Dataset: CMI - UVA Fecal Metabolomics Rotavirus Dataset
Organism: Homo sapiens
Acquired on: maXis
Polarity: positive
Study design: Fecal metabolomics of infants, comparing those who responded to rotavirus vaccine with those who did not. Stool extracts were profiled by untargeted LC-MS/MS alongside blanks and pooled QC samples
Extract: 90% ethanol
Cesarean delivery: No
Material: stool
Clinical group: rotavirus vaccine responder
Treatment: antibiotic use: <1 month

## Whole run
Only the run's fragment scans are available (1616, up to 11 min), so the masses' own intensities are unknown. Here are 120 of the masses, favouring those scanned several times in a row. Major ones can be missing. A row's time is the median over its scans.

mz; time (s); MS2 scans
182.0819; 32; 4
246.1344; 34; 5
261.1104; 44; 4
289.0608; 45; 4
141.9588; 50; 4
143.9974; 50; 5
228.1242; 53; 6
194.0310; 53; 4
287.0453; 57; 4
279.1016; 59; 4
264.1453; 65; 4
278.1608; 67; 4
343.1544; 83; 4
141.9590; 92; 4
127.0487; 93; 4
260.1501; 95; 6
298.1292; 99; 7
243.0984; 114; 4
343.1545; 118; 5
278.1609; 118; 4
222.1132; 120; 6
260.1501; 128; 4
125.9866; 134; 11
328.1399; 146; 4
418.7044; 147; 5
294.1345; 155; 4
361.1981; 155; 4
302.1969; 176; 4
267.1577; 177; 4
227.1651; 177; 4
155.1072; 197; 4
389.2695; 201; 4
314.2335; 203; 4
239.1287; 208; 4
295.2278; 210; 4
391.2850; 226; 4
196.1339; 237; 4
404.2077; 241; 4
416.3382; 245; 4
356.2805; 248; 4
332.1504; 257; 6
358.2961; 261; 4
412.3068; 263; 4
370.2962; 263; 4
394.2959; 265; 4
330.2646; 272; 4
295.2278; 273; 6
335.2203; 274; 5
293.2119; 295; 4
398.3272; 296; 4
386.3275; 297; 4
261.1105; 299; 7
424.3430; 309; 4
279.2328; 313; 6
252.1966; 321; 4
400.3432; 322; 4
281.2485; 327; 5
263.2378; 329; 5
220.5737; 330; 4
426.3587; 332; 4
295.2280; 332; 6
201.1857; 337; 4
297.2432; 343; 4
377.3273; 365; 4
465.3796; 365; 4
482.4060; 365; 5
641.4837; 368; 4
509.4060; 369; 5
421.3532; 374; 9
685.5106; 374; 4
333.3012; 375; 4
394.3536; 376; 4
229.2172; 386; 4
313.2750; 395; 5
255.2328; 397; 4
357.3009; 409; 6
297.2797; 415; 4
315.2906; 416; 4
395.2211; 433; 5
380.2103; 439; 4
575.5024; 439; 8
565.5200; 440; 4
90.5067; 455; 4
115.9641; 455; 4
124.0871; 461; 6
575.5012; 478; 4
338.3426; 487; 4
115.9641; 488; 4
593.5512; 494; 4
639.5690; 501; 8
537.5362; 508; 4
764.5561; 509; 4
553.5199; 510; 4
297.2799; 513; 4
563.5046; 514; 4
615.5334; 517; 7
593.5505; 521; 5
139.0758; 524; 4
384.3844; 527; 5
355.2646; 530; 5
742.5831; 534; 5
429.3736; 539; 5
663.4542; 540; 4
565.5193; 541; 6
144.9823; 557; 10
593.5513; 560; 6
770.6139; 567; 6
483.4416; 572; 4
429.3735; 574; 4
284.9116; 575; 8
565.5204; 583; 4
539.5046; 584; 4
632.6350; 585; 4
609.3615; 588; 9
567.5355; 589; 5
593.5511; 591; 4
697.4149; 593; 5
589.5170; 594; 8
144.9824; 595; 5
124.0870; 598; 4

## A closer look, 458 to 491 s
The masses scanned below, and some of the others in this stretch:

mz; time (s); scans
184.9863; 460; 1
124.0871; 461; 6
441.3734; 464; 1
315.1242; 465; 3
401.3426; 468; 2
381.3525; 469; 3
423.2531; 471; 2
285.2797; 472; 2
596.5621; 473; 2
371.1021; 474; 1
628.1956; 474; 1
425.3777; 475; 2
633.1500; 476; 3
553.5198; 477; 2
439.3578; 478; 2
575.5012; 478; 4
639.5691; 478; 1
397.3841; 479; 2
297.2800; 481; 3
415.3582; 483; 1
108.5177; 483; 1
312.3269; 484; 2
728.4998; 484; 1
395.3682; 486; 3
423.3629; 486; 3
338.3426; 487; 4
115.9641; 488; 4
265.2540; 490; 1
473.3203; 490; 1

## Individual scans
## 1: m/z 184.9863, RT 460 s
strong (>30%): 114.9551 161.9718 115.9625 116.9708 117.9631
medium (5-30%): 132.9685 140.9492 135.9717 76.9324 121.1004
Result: Reads as inorganic or metal-containing ion. A better scan would help confirm this. Estimated probability 0.78.

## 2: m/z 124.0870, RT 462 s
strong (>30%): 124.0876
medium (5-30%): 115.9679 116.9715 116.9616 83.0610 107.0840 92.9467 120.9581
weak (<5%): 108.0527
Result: Tentative composition C6H10N3+. A better scan would help confirm this.

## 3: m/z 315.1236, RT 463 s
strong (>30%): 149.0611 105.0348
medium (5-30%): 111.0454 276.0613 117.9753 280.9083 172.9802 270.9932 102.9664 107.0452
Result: Tentative composition C18H19O5+.

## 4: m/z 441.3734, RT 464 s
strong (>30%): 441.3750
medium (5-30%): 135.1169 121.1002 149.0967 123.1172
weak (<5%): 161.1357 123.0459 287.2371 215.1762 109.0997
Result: Composition C30H49O2+; not identified further.

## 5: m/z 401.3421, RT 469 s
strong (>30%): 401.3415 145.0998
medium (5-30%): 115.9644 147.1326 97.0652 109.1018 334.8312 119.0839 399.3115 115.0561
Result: Tentative composition C27H45O2+. Much of the strong signal is not assigned to this ion.

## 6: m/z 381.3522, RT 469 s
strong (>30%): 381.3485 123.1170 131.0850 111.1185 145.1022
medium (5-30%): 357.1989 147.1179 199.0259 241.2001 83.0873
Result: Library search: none. No formula scored well. By mass alone: 123.1170 C9H15+.

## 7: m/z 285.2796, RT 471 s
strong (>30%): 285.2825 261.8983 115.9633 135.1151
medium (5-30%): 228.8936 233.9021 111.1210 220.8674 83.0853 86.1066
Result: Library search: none. No formula scored well. By mass alone: 83.0853 C6H11+.

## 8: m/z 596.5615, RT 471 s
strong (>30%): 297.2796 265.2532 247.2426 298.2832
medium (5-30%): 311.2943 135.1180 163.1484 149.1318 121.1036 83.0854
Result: C37H74NO4+; most likely C37H70O4 as [M+NH4]+. No structure assigned. Estimated probability 0.77.
Fragment ions: m/z 83.0854 C6H11+ | m/z 149.1318 C11H17+ | m/z 163.1484 C12H19+ | m/z 247.2426 C18H31+ | m/z 265.2532 C18H33O+ | m/z 297.2796 C19H37O2+ | m/z 311.2943 C20H39O2+

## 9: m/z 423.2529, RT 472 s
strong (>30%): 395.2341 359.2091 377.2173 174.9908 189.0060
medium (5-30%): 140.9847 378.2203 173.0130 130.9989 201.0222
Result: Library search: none. No formula scored well.

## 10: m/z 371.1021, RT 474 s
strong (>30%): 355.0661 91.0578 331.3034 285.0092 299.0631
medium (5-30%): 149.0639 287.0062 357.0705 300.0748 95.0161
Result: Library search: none. No formula scored well.

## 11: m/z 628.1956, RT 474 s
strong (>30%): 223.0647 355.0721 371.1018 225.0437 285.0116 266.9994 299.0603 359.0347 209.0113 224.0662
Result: Reads as siloxane background ion. Estimated probability 0.95.

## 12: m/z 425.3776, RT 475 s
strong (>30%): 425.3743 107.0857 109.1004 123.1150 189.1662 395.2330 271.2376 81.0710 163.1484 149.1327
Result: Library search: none. No formula scored well. By mass alone: 163.1484 C12H19+, 149.1327 C11H17+, 107.0857 C8H11+.

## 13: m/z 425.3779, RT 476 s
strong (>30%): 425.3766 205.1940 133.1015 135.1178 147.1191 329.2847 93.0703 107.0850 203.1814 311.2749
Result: Tentative composition C30H49O+.

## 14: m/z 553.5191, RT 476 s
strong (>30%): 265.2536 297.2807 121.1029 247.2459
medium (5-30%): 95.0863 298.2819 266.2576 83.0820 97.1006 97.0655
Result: Tentative composition C35H69O4+. A better scan would help confirm this.

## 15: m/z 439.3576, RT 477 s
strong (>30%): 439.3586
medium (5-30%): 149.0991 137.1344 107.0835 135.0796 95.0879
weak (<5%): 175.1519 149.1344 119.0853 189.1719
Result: Composition C30H47O2+; not identified further.

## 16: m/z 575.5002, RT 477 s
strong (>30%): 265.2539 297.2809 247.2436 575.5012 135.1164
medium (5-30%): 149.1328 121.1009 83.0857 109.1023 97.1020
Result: [M+Na]+ of C35H68O4; a weak lead is methyl 13-hexadecanoyloxyoctadecanoate, CCCCCCCCCCCCCCCC(=O)OC(CCCCC)CCCCCCCCCCCC(=O)OC or something close to it. Estimated probability 0.51. Class: Fatty Acyls. Another ion of the same compound would help confirm this.
Fragment ions: m/z 83.0857 C6H11+ | m/z 97.1020 C7H13+ | m/z 109.1023 C8H13+ | m/z 121.1009 C9H13+ | m/z 135.1164 C10H15+ | m/z 149.1328 C11H17+ | m/z 265.2539 C18H33O+ | m/z 575.5012 precursor

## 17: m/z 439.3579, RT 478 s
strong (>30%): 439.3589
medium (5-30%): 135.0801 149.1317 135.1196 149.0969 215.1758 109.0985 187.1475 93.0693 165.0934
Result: Composition C30H47O2+; not identified further.

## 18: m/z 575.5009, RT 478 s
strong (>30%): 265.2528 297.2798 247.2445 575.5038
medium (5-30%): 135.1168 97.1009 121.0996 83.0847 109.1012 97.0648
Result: [M+Na]+ of C35H68O4; a weak lead is methyl 13-hexadecanoyloxyoctadecanoate, CCCCCCCCCCCCCCCC(=O)OC(CCCCC)CCCCCCCCCCCC(=O)OC or something close to it. Estimated probability 0.52. Class: Fatty Acyls. Another ion of the same compound would help confirm this.
Fragment ions: m/z 83.0847 C6H11+ | m/z 97.0648 C6H9O+ | m/z 97.1009 C7H13+ | m/z 109.1012 C8H13+ | m/z 135.1168 C10H15+ | m/z 265.2528 C18H33O+ | m/z 297.2798 C19H37O2+ | m/z 575.5038 precursor

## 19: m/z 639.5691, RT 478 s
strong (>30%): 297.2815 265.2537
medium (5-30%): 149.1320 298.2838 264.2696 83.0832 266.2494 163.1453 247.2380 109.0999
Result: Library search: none. No formula scored well.

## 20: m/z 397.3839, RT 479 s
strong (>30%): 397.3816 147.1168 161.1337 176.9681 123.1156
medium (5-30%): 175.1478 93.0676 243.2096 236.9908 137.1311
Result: Composition C29H49+; not identified further.

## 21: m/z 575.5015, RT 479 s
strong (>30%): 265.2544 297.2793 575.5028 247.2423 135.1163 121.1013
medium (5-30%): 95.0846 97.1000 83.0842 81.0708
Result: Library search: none. No formula scored well. By mass alone: 121.1013 C9H13+.

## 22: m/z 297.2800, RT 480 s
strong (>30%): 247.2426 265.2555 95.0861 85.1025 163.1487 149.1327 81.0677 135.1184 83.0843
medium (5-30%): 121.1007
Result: Tentative composition C19H37O2+. A better scan would help confirm this.

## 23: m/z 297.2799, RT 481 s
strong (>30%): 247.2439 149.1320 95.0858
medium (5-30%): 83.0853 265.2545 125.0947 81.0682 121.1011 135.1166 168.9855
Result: Composition C19H37O2+; not identified further.

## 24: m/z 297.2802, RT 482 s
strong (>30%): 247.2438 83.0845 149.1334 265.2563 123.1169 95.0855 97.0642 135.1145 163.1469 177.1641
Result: Tentative composition C19H37O2+. May be an in-source fragment. Much of the strong signal is not assigned to this ion.

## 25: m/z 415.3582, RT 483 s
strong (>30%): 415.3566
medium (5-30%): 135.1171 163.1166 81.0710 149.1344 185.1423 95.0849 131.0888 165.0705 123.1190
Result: Tentative composition C28H47O2+.

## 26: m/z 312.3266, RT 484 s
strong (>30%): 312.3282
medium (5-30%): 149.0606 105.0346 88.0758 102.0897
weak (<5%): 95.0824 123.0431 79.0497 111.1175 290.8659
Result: Tentative composition C20H42NO+. The call may need more than this one scan.

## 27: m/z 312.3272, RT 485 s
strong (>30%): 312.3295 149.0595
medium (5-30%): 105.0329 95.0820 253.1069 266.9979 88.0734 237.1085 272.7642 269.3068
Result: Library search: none. No formula scored well.

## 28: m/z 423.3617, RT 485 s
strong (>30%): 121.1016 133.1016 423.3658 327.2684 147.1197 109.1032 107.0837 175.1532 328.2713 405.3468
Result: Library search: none. No formula scored well. By mass alone: 133.1016 C10H13+, 121.1016 C9H13+.

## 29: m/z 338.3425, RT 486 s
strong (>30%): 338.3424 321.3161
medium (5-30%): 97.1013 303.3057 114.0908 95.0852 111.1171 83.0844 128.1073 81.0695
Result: A weak lead: FA 22:1 amide, C22H43NO, [M+H]+. Estimated probability 0.50.
Fragment ions: m/z 81.0695 C6H9+ | m/z 95.0852 C7H11+ | m/z 97.1013 C7H13+ | m/z 111.1171 C8H15+ | m/z 114.0908 C6H12NO+ | m/z 128.1073 C7H14NO+ | m/z 303.3057 C22H39+ (H2O + NH3 lost) | m/z 321.3161 C22H41O+ (NH3 lost) | m/z 338.3424 precursor

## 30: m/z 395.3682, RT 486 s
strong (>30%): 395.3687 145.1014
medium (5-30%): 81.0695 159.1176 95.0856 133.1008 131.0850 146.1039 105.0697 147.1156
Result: C29H47+; most likely C29H50O2 as [M+H-2H2O]+. No structure assigned. Estimated probability 0.83. Class: Steroids and steroid derivatives.
Fragment ions: m/z 81.0695 C6H9+ | m/z 95.0856 C7H11+ | m/z 105.0697 C8H9+ | m/z 131.0850 C10H11+ | m/z 133.1008 C10H13+ | m/z 145.1014 C11H13+ | m/z 159.1176 C12H15+ | m/z 395.3687 precursor

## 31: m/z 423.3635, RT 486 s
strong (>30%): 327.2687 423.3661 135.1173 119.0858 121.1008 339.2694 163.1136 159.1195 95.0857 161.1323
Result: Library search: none. Candidate ion formulas, none certain: C30H47O+, score 0.70. Assuming C30H47O+: assigned product ions: 339.2694 C24H35O+, 327.2687 C23H35O+, 161.1323 C12H17+, 135.1173 C10H15+, 121.1008 C9H13+, 119.0858 C9H11+, 95.0857 C7H11+.

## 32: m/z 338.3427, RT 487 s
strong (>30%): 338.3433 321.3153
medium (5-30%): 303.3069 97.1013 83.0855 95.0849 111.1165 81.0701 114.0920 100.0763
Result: A weak lead: FA 22:1 amide, C22H43NO, [M+H]+. Estimated probability 0.50.
Fragment ions: m/z 81.0701 C6H9+ | m/z 83.0855 C6H11+ | m/z 95.0849 C7H11+ | m/z 97.1013 C7H13+ | m/z 100.0763 C5H10NO+ | m/z 111.1165 C8H15+ | m/z 114.0920 C6H12NO+ | m/z 321.3153 C22H41O+ (NH3 lost) | m/z 338.3433 precursor

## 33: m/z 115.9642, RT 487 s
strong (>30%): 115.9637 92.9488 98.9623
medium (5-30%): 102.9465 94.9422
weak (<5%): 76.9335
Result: Reads as inorganic or metal-containing ion. Estimated probability 0.65.

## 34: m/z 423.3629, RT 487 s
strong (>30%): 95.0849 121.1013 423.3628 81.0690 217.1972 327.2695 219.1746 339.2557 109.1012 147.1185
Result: Tentative composition C30H47O+.

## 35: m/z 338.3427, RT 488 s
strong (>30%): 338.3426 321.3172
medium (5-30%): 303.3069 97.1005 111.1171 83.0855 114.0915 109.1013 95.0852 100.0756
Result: Composition C22H44NO+; not identified further. Estimated probability 1.00. Class: Fatty Acyls.
Fragment ions: m/z 83.0855 C6H11+ | m/z 95.0852 C7H11+ | m/z 97.1005 C7H13+ | m/z 100.0756 C5H10NO+ | m/z 109.1013 C8H13+ | m/z 111.1171 C8H15+ | m/z 114.0915 C6H12NO+ | m/z 338.3426 precursor

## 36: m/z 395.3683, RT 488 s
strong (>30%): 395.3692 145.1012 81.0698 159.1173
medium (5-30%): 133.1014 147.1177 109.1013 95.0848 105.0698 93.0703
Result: Tentative composition C29H47+. Estimated probability 0.88. Class: Steroids and steroid derivatives.
Structure candidates, most likely first: Ikshusterol, CCC(CCC(C)C1CCC2C3C(O)C=C4CC(O)CCC4(C)C3CCC12C)C(C)C as [M+H-2H2O]+ 0.19 | Stigmast-4-ene-3,6-diol, CCC(CCC(C)C1CCC2C3CC(O)C4=CC(O)CCC4(C)C3CCC12C)C(C)C as [M+H-2H2O]+ 0.04 | CCC(CCC(C)C1CCC2C3C=CC4=CC=CCC4(C)C3CCC12C)C(C)C as [M+H]+ 0.04 | other 0.73
Fragment ions: m/z 81.0698 C6H9+ | m/z 93.0703 C7H9+ | m/z 95.0848 C7H11+ | m/z 105.0698 C8H9+ | m/z 109.1013 C8H13+ | m/z 133.1014 C10H13+ | m/z 145.1012 C11H13+ | m/z 147.1177 C11H15+ | m/z 159.1173 C12H15+ | m/z 395.3692 precursor

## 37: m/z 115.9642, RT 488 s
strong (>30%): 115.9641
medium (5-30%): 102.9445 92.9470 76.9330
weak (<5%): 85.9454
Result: Reads as inorganic or metal-containing ion. Estimated probability 0.65.

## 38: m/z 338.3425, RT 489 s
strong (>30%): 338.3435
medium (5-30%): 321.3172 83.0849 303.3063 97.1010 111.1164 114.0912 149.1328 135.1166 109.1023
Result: A weak lead: FA 22:1 amide, C22H43NO, [M+H]+. Estimated probability 0.50.
Fragment ions: m/z 83.0849 C6H11+ | m/z 97.1010 C7H13+ | m/z 109.1023 C8H13+ | m/z 111.1164 C8H15+ | m/z 114.0912 C6H12NO+ | m/z 135.1166 C10H15+ | m/z 149.1328 C11H17+ | m/z 338.3435 precursor

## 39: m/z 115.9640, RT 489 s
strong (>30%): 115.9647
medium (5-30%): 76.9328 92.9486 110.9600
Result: Reads as inorganic or metal-containing ion. A better scan would help confirm this. Estimated probability 0.78.

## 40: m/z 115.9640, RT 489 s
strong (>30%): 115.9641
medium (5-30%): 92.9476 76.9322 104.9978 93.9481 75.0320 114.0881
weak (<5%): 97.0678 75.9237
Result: Reads as inorganic or metal-containing ion. A better scan would help confirm this. Estimated probability 0.78.

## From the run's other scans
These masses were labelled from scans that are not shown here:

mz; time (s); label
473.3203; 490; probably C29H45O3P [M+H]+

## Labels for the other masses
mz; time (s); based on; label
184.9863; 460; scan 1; probably an inorganic or metal-containing ion
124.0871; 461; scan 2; tentatively C6H10N3+
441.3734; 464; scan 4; probably C30H49O2+
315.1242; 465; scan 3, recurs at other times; tentatively C18H19O5+ (perhaps background, or a peak's tail)
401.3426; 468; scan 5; tentatively C27H45O2+ (the spectrum may be mixed)
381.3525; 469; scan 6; unknown
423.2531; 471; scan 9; unknown
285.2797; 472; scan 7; unknown
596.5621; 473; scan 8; probably C37H70O4 [M+NH4]+
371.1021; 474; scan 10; unknown
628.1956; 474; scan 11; probably a siloxane background ion
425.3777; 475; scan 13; tentatively C30H49O+
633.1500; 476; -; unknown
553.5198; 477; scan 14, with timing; probably [M+H]+ of the molecule that gives 575.5012 (tentatively methyl 13-hexadecanoyloxyoctadecanoate or an isomer)
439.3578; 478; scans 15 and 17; probably C30H47O2+
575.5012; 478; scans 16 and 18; tentatively methyl 13-hexadecanoyloxyoctadecanoate or an isomer, C35H68O4 [M+Na]+
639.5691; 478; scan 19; unknown
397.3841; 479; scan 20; probably C29H49+
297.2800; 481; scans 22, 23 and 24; tentatively C19H37O2+
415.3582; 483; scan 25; tentatively C28H47O2+
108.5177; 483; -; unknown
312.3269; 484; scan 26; tentatively C20H42NO+
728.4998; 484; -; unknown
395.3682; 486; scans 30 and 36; probably C29H50O2 [M+H-2H2O]+
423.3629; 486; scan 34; tentatively C30H47O+
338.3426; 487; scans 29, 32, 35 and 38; tentatively FA 22:1 amide, C22H43NO [M+H]+, usually a lab contaminant
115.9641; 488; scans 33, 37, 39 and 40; probably an inorganic or metal-containing ion
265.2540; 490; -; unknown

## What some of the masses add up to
- At 478 s, 2 masses probably come from one molecule, tentatively methyl 13-hexadecanoyloxyoctadecanoate or an isomer (C35H68O4): 575.5012 [M+Na]+ and 553.5198 [M+H]+.